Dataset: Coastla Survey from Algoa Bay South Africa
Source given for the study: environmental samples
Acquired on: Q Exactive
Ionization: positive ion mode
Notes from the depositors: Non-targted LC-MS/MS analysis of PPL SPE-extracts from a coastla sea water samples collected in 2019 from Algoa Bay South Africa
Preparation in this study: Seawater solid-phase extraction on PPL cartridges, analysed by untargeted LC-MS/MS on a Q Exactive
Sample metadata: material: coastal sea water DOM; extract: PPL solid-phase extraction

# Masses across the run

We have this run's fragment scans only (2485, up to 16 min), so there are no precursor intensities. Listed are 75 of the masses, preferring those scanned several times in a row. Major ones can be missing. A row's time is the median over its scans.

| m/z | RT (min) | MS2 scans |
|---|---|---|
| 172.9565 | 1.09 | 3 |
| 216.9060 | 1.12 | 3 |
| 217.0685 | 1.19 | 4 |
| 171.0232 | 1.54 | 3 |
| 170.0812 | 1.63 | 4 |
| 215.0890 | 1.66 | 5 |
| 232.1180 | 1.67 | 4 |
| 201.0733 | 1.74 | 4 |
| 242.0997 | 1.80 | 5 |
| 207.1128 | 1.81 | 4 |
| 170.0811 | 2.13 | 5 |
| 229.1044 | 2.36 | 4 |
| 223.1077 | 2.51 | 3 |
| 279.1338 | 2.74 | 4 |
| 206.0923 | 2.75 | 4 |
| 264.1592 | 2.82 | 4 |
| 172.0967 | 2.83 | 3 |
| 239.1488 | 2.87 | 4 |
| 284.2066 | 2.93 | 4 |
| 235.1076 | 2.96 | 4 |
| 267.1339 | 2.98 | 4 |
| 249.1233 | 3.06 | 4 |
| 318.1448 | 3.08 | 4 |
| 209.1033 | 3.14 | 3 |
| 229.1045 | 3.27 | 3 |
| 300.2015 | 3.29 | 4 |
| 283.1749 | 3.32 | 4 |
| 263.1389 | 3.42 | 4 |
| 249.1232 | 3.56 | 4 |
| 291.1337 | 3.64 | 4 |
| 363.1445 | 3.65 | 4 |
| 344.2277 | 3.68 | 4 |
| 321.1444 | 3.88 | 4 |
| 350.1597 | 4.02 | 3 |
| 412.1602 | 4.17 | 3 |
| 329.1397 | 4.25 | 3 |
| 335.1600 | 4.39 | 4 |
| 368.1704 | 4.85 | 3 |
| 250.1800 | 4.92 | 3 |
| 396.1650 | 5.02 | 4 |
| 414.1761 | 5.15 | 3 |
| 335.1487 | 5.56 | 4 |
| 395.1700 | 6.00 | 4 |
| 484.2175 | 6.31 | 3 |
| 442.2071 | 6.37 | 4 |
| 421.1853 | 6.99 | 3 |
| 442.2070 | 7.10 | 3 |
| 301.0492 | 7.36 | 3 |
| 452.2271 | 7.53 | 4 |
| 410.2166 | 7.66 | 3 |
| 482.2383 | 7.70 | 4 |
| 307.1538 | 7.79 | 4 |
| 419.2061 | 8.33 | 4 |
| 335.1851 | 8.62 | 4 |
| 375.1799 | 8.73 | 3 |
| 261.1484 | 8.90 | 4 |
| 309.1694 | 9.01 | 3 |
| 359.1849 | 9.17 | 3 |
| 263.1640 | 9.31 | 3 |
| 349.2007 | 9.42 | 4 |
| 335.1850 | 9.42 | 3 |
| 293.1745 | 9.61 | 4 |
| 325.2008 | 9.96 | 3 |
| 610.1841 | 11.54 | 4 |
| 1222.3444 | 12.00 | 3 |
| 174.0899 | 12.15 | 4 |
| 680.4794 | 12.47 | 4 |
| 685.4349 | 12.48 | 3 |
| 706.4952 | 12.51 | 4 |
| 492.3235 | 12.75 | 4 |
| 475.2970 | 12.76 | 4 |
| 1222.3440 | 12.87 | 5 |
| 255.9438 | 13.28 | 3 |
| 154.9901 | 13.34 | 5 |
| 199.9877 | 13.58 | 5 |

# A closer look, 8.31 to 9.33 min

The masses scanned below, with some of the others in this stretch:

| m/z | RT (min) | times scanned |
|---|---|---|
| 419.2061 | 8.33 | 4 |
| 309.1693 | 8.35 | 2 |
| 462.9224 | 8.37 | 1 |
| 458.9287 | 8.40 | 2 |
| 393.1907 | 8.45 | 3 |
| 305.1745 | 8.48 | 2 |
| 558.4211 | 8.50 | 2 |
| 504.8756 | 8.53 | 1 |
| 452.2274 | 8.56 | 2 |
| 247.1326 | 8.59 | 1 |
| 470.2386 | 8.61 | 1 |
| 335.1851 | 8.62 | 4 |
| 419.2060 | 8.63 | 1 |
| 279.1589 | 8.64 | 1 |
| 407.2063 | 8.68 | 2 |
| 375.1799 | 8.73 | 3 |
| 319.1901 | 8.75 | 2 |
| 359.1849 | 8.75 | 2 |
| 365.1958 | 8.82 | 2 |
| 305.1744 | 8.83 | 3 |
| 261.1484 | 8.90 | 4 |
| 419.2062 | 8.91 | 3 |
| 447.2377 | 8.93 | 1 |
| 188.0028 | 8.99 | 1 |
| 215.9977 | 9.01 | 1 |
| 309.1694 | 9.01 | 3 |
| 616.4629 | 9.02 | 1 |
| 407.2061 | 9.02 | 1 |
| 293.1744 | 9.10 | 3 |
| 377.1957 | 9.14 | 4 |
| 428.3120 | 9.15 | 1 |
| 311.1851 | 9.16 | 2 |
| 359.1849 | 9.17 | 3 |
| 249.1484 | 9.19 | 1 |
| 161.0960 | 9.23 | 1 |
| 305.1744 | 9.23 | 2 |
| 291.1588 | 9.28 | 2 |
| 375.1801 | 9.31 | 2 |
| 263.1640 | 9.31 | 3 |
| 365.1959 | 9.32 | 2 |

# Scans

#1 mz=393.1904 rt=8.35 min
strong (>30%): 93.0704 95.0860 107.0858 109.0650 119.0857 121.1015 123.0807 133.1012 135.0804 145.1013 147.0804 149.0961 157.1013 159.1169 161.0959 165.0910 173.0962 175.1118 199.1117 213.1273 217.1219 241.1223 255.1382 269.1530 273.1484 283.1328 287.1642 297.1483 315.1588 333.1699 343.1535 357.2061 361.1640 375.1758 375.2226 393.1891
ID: C21H29O7+; most likely C21H28O7 as [M+H]+. No structure assigned. Confidence 0.74.
Peak assignments:
- 93.0704 C7H9+
- 95.0860 C7H11+
- 107.0858 C8H11+
- 109.0650 C7H9O+
- 119.0857 C9H11+
- 147.0804 C10H11O+
- 149.0961 C10H13O+
- 157.1013 C12H13+
- 165.0910 C10H13O2+
- 175.1118 C12H15O+
- 199.1117 C14H15O+
- 213.1273 C15H17O+
- 217.1219 C14H17O2+
- 241.1223 C16H17O2+
- 255.1382 C17H19O2+
- 269.1530 C18H21O2+
- 273.1484 C17H21O3+
- 283.1328 C18H19O3+
- 287.1642 C18H23O3+
- 297.1483 C19H21O3+
- 315.1588 C19H23O4+
- 333.1699 C19H25O5+
- 343.1535 C20H23O5+
- 361.1640 C20H25O6+
- 393.1891 precursor

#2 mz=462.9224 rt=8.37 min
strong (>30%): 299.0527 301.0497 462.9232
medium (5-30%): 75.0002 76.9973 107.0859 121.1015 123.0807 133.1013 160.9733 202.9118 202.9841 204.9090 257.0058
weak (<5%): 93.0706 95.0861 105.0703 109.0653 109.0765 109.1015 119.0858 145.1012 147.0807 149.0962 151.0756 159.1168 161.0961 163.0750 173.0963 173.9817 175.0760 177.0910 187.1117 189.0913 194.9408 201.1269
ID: Low-mass fragments fit 107.0859 C8H11+.

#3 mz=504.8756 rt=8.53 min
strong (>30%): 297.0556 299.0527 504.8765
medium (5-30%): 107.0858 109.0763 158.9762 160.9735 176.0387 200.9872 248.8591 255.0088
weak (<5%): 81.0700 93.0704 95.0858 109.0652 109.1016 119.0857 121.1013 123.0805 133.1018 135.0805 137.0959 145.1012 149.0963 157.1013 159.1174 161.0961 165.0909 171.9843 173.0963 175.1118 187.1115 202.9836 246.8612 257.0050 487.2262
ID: Low-mass fragments fit 109.0763 C6H9N2+, 107.0858 C8H11+.

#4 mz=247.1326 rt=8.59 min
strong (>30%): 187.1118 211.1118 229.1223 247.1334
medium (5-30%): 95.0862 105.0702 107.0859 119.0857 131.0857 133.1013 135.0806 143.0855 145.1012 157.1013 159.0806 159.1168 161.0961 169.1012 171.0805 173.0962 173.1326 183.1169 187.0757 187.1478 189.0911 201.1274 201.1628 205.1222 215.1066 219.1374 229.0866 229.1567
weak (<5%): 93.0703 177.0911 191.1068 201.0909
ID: Ion formula C15H19O3+; adduct and structure open. Confidence 1.00.
Peak assignments:
- 93.0703 C7H9+
- 95.0862 C7H11+
- 105.0702 C8H9+
- 107.0859 C8H11+
- 119.0857 C9H11+
- 131.0857 C10H11+
- 143.0855 C11H11+
- 157.1013 C12H13+
- 159.0806 C11H11O+
- 169.1012 C13H13+
- 171.0805 C12H11O+
- 173.1326 C13H17+
- 177.0911 C11H13O2+
- 183.1169 C14H15+
- 187.0757 C12H11O2+
- 187.1118 C13H15O+
- 189.0911 C12H13O2+
- 191.1068 C12H15O2+
- 201.0909 C13H13O2+
- 201.1274 C14H17O+
- 205.1222 C13H17O2+
- 211.1118 C15H15O+
- 215.1066 C14H15O2+
- 219.1374 C14H19O2+
- 229.1223 C15H17O2+
- 247.1334 precursor

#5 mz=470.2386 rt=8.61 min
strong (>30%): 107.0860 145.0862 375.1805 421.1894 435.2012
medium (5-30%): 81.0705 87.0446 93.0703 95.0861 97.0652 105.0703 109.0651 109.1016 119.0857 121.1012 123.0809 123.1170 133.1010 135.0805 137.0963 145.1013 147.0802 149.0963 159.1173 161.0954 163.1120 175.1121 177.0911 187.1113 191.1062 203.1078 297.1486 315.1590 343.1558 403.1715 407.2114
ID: Ion formula probably C23H36NO9+. Another ion of the same compound would help confirm this. Confidence 0.57.
Peak assignments:
- 81.0705 C6H9+
- 87.0446 C4H7O2+
- 93.0703 C7H9+
- 95.0861 C7H11+
- 97.0652 C6H9O+
- 105.0703 C8H9+
- 107.0860 C8H11+
- 109.0651 C7H9O+
- 109.1016 C8H13+
- 119.0857 C9H11+
- 123.1170 C9H15+
- 137.0963 C9H13O+
- 147.0802 C10H11O+
- 149.0963 C10H13O+
- 163.1120 C11H15O+
- 175.1121 C12H15O+
- 177.0911 C11H13O2+
- 187.1113 C13H15O+
- 191.1062 C12H15O2+
- 203.1078 C13H15O2+
- 375.1805 C21H27O6+
- 435.2012 C23H31O8+

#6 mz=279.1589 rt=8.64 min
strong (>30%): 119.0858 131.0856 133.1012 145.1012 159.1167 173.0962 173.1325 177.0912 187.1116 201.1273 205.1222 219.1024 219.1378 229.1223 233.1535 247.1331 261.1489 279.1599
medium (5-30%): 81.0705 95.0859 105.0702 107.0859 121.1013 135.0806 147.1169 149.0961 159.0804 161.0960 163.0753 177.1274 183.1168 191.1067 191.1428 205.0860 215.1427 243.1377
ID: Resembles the [M+H]+ spectrum of Damsin (C=C1C(=O)OC2C1CCC(C)C1CCC(=O)C12C, m/z 249.1485); the precursor differs by +CH2O. That gives C16H22O4 ([M+H]+). Treat the relationship as a lead only.
Peak assignments:
- 81.0705 C6H9+
- 95.0859 C7H11+
- 105.0702 C8H9+
- 107.0859 C8H11+
- 119.0858 C9H11+
- 131.0856 C10H11+
- 147.1169 C11H15+
- 149.0961 C10H13O+
- 159.0804 C11H11O+
- 163.0753 C10H11O2+
- 177.0912 C11H13O2+
- 177.1274 C12H17O+
- 187.1116 C13H15O+
- 191.1067 C12H15O2+
- 191.1428 C13H19O+
- 201.1273 C14H17O+
- 205.0860 C12H13O3+
- 205.1222 C13H17O2+
- 215.1427 C15H19O+
- 219.1024 C13H15O3+
- 219.1378 C14H19O2+
- 233.1535 C15H21O2+
- 243.1377 C16H19O2+
- 261.1489 C16H21O3+
- 279.1599 precursor

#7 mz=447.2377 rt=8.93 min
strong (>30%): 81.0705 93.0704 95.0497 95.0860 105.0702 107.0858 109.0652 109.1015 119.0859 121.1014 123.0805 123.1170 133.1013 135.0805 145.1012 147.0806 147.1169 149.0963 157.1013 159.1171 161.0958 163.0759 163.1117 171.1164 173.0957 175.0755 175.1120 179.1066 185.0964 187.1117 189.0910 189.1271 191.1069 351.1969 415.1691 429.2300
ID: Ion formula C25H35O7+; adduct and structure open. Confidence 1.00.
Peak assignments:
- 81.0705 C6H9+
- 93.0704 C7H9+
- 95.0497 C6H7O+
- 95.0860 C7H11+
- 105.0702 C8H9+
- 107.0858 C8H11+
- 109.0652 C7H9O+
- 109.1015 C8H13+
- 119.0859 C9H11+
- 123.1170 C9H15+
- 147.0806 C10H11O+
- 147.1169 C11H15+
- 149.0963 C10H13O+
- 157.1013 C12H13+
- 163.0759 C10H11O2+
- 163.1117 C11H15O+
- 171.1164 C13H15+
- 175.0755 C11H11O2+
- 175.1120 C12H15O+
- 179.1066 C11H15O2+
- 185.0964 C13H13O+
- 187.1117 C13H15O+
- 189.0910 C12H13O2+
- 189.1271 C13H17O+
- 191.1069 C12H15O2+
- 351.1969 C23H27O3+

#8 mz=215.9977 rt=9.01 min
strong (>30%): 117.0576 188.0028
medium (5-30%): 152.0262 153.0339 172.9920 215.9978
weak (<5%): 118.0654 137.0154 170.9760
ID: Ion formula C9H8Cl2NO+; adduct and structure open. Confidence 0.99.
Peak assignments:
- 117.0576 C8H7N+•
- 152.0262 C8H7ClN+
- 153.0339 C8H8ClN+•
- 172.9920 C8H7Cl2+
- 188.0028 C8H8Cl2N+
- 215.9978 precursor

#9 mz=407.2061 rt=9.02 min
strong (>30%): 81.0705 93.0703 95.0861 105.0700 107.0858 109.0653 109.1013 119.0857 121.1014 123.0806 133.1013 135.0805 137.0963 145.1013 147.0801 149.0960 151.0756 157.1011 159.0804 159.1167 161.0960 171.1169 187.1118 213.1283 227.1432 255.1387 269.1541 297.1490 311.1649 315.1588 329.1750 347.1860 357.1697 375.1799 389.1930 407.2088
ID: C22H31O7+; most likely C22H30O7 as [M+H]+. No structure assigned. Confidence 0.86. Class: Prenol lipids.
Peak assignments:
- 81.0705 C6H9+
- 93.0703 C7H9+
- 95.0861 C7H11+
- 105.0700 C8H9+
- 107.0858 C8H11+
- 109.0653 C7H9O+
- 109.1013 C8H13+
- 119.0857 C9H11+
- 137.0963 C9H13O+
- 147.0801 C10H11O+
- 149.0960 C10H13O+
- 151.0756 C9H11O2+
- 157.1011 C12H13+
- 159.0804 C11H11O+
- 171.1169 C13H15+
- 187.1118 C13H15O+
- 213.1283 C15H17O+
- 227.1432 C16H19O+
- 255.1387 C17H19O2+
- 269.1541 C18H21O2+
- 297.1490 C19H21O3+
- 311.1649 C20H23O3+
- 315.1588 C19H23O4+
- 329.1750 C20H25O4+
- 347.1860 C20H27O5+
- 357.1697 C21H25O5+
- 375.1799 C21H27O6+
- 407.2088 precursor

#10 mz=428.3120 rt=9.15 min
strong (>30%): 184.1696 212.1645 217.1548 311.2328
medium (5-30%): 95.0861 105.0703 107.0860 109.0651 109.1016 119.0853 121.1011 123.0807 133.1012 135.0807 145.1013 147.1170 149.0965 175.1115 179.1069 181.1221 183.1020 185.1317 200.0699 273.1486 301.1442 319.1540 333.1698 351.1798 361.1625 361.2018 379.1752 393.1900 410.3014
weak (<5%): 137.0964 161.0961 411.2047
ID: C22H42N3O5+; most likely C22H41N3O5 as [M+H]+. No structure assigned. Confidence 0.97.
Peak assignments:
- 95.0861 C7H11+
- 105.0703 C8H9+
- 107.0860 C8H11+
- 109.0651 C7H9O+
- 109.1016 C8H13+
- 119.0853 C9H11+
- 137.0964 C9H13O+
- 147.1170 C11H15+
- 149.0965 C10H13O+
- 175.1115 C12H15O+
- 179.1069 C11H15O2+
- 181.1221 C11H17O2+
- 183.1020 C10H15O3+
- 184.1696 C11H22NO+
- 185.1317 C14H17+
- 200.0699 C12H10NO2+
- 212.1645 C12H22NO2+
- 217.1548 C10H21N2O3+
- 311.2328 C17H31N2O3+
- 410.3014 C22H40N3O4+

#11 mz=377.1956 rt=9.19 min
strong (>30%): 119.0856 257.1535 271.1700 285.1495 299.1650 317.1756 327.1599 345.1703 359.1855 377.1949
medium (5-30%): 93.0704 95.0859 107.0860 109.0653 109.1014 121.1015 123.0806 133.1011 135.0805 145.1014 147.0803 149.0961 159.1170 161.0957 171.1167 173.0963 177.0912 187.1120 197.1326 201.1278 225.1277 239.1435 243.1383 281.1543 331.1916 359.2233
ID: C21H29O6+; most likely C21H28O6 as [M+H]+. No structure assigned. Confidence 0.85. Class: Prenol lipids.
Peak assignments:
- 93.0704 C7H9+
- 95.0859 C7H11+
- 107.0860 C8H11+
- 109.0653 C7H9O+
- 109.1014 C8H13+
- 119.0856 C9H11+
- 147.0803 C10H11O+
- 149.0961 C10H13O+
- 171.1167 C13H15+
- 177.0912 C11H13O2+
- 187.1120 C13H15O+
- 197.1326 C15H17+
- 201.1278 C14H17O+
- 225.1277 C16H17O+
- 239.1435 C17H19O+
- 243.1383 C16H19O2+
- 257.1535 C17H21O2+
- 271.1700 C18H23O2+
- 281.1543 C19H21O2+
- 285.1495 C18H21O3+
- 299.1650 C19H23O3+
- 317.1756 C19H25O4+
- 327.1599 C20H23O4+
- 331.1916 C20H27O4+
- 345.1703 C20H25O5+
- 359.1855 C21H27O5+
- 377.1949 precursor

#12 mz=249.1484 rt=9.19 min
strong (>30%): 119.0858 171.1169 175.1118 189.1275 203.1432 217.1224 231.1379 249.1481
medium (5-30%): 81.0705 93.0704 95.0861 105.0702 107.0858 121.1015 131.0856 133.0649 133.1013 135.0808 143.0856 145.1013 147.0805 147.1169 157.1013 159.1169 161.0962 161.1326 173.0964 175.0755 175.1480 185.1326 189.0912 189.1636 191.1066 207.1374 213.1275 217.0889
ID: Ion formula C15H21O3+; adduct and structure open. Confidence 1.00.
Peak assignments:
- 81.0705 C6H9+
- 93.0704 C7H9+
- 95.0861 C7H11+
- 105.0702 C8H9+
- 107.0858 C8H11+
- 119.0858 C9H11+
- 131.0856 C10H11+
- 133.0649 C9H9O+
- 143.0856 C11H11+
- 147.0805 C10H11O+
- 147.1169 C11H15+
- 157.1013 C12H13+
- 161.1326 C12H17+
- 171.1169 C13H15+
- 175.0755 C11H11O2+
- 175.1118 C12H15O+
- 175.1480 C13H19+
- 185.1326 C14H17+
- 189.0912 C12H13O2+
- 189.1275 C13H17O+
- 191.1066 C12H15O2+
- 203.1432 C14H19O+
- 207.1374 C13H19O2+
- 213.1275 C15H17O+
- 217.1224 C14H17O2+
- 231.1379 C15H19O2+
- 249.1481 precursor

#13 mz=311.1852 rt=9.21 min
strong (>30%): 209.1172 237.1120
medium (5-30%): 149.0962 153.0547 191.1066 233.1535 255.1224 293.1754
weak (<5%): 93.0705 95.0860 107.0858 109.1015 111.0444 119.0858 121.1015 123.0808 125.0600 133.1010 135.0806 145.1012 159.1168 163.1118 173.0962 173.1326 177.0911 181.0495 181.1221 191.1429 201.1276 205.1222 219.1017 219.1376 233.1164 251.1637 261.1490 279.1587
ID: Ion formula probably C17H27O5+. Confidence 0.83.
Peak assignments:
- 111.0444 C6H7O2+
- 149.0962 C10H13O+
- 153.0547 C8H9O3+
- 191.1066 C12H15O2+
- 209.1172 C12H17O3+
- 219.1376 C14H19O2+
- 233.1535 C15H21O2+
- 237.1120 C13H17O4+
- 255.1224 C13H19O5+
- 279.1587 C16H23O4+
- 293.1754 C17H25O4+

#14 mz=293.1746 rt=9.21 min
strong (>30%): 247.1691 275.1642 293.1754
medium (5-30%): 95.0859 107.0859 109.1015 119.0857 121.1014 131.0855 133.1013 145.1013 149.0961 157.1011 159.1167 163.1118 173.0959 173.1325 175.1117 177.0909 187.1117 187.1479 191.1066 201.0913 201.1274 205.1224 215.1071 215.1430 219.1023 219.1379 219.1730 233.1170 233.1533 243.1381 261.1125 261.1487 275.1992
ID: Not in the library, but it fragments like parthenolide (C=C1C(=O)OC2C1CCC(C)=CCCC1(C)OC21) offset by +44.0262 = +C2H4O. Ion C17H25O4+, neutral C17H24O4. The scaffold is a hypothesis.
Peak assignments:
- 95.0859 C7H11+
- 107.0859 C8H11+
- 109.1015 C8H13+
- 119.0857 C9H11+
- 131.0855 C10H11+
- 149.0961 C10H13O+
- 157.1011 C12H13+
- 163.1118 C11H15O+
- 175.1117 C12H15O+
- 177.0909 C11H13O2+
- 187.1117 C13H15O+
- 187.1479 C14H19+
- 191.1066 C12H15O2+
- 201.1274 C14H17O+
- 205.1224 C13H17O2+
- 215.1071 C14H15O2+
- 215.1430 C15H19O+
- 219.1023 C13H15O3+
- 219.1379 C14H19O2+
- 233.1170 C14H17O3+
- 233.1533 C15H21O2+
- 247.1691 C16H23O2+
- 275.1642 C17H23O3+
- 293.1754 precursor

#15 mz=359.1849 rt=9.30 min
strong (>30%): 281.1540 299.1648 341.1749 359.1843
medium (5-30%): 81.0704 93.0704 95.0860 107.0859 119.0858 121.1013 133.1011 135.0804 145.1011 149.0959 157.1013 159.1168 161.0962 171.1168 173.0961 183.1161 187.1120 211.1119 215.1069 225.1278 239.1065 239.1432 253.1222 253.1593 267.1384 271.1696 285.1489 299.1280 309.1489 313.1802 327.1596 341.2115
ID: Ion formula C21H27O5+; adduct and structure open. Confidence 1.00.
Peak assignments:
- 81.0704 C6H9+
- 93.0704 C7H9+
- 95.0860 C7H11+
- 107.0859 C8H11+
- 119.0858 C9H11+
- 149.0959 C10H13O+
- 157.1013 C12H13+
- 171.1168 C13H15+
- 183.1161 C14H15+
- 187.1120 C13H15O+
- 211.1119 C15H15O+
- 215.1069 C14H15O2+
- 225.1278 C16H17O+
- 239.1065 C16H15O2+
- 239.1432 C17H19O+
- 253.1222 C17H17O2+
- 253.1593 C18H21O+
- 267.1384 C18H19O2+
- 271.1696 C18H23O2+
- 281.1540 C19H21O2+
- 285.1489 C18H21O3+
- 299.1280 C18H19O4+
- 299.1648 C19H23O3+
- 309.1489 C20H21O3+
- 313.1802 C20H25O3+
- 327.1596 C20H23O4+
- 341.1749 C21H25O4+
- 359.1843 precursor

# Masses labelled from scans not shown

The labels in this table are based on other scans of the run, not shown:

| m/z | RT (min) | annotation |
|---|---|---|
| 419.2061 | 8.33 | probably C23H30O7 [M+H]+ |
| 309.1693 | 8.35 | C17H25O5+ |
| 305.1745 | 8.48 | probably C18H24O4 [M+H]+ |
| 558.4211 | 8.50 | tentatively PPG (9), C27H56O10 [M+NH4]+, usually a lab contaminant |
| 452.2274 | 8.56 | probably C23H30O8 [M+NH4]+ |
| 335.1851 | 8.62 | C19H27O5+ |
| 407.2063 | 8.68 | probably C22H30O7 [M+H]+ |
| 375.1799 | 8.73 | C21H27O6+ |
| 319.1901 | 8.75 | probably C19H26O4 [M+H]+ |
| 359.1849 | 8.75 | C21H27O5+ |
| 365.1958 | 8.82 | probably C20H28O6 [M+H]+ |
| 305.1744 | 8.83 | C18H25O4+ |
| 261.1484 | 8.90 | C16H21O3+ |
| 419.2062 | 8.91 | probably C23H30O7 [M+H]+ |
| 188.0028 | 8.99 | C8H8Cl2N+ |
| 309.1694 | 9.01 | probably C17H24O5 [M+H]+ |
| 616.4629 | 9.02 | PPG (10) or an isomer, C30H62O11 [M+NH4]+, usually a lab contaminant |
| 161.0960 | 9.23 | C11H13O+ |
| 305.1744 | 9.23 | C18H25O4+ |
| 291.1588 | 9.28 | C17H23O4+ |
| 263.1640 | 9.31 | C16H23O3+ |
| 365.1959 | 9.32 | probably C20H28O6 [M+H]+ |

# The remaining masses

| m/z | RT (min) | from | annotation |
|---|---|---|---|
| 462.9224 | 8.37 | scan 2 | unknown |
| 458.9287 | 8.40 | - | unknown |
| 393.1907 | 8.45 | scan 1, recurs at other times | probably C21H28O7 [M+H]+ (perhaps background, or a peak's tail) |
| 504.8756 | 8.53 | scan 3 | unknown |
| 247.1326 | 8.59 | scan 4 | C15H19O3+ |
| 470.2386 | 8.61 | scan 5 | tentatively C23H36NO9+ |
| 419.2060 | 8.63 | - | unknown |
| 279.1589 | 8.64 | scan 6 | probably C16H22O4 [M+H]+ |
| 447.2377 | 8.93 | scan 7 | C25H35O7+ |
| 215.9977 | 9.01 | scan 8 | C9H8Cl2NO+ |
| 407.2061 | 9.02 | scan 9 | probably C22H30O7 [M+H]+ |
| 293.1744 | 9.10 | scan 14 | C17H25O4+ |
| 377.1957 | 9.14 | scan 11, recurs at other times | probably C21H28O6 [M+H]+ (perhaps background, or a peak's tail) |
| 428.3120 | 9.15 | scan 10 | probably C22H41N3O5 [M+H]+ |
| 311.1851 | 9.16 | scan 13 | tentatively C17H27O5+ |
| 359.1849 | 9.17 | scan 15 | C21H27O5+ |
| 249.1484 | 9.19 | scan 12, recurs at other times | C15H21O3+ (perhaps background, or a peak's tail) |
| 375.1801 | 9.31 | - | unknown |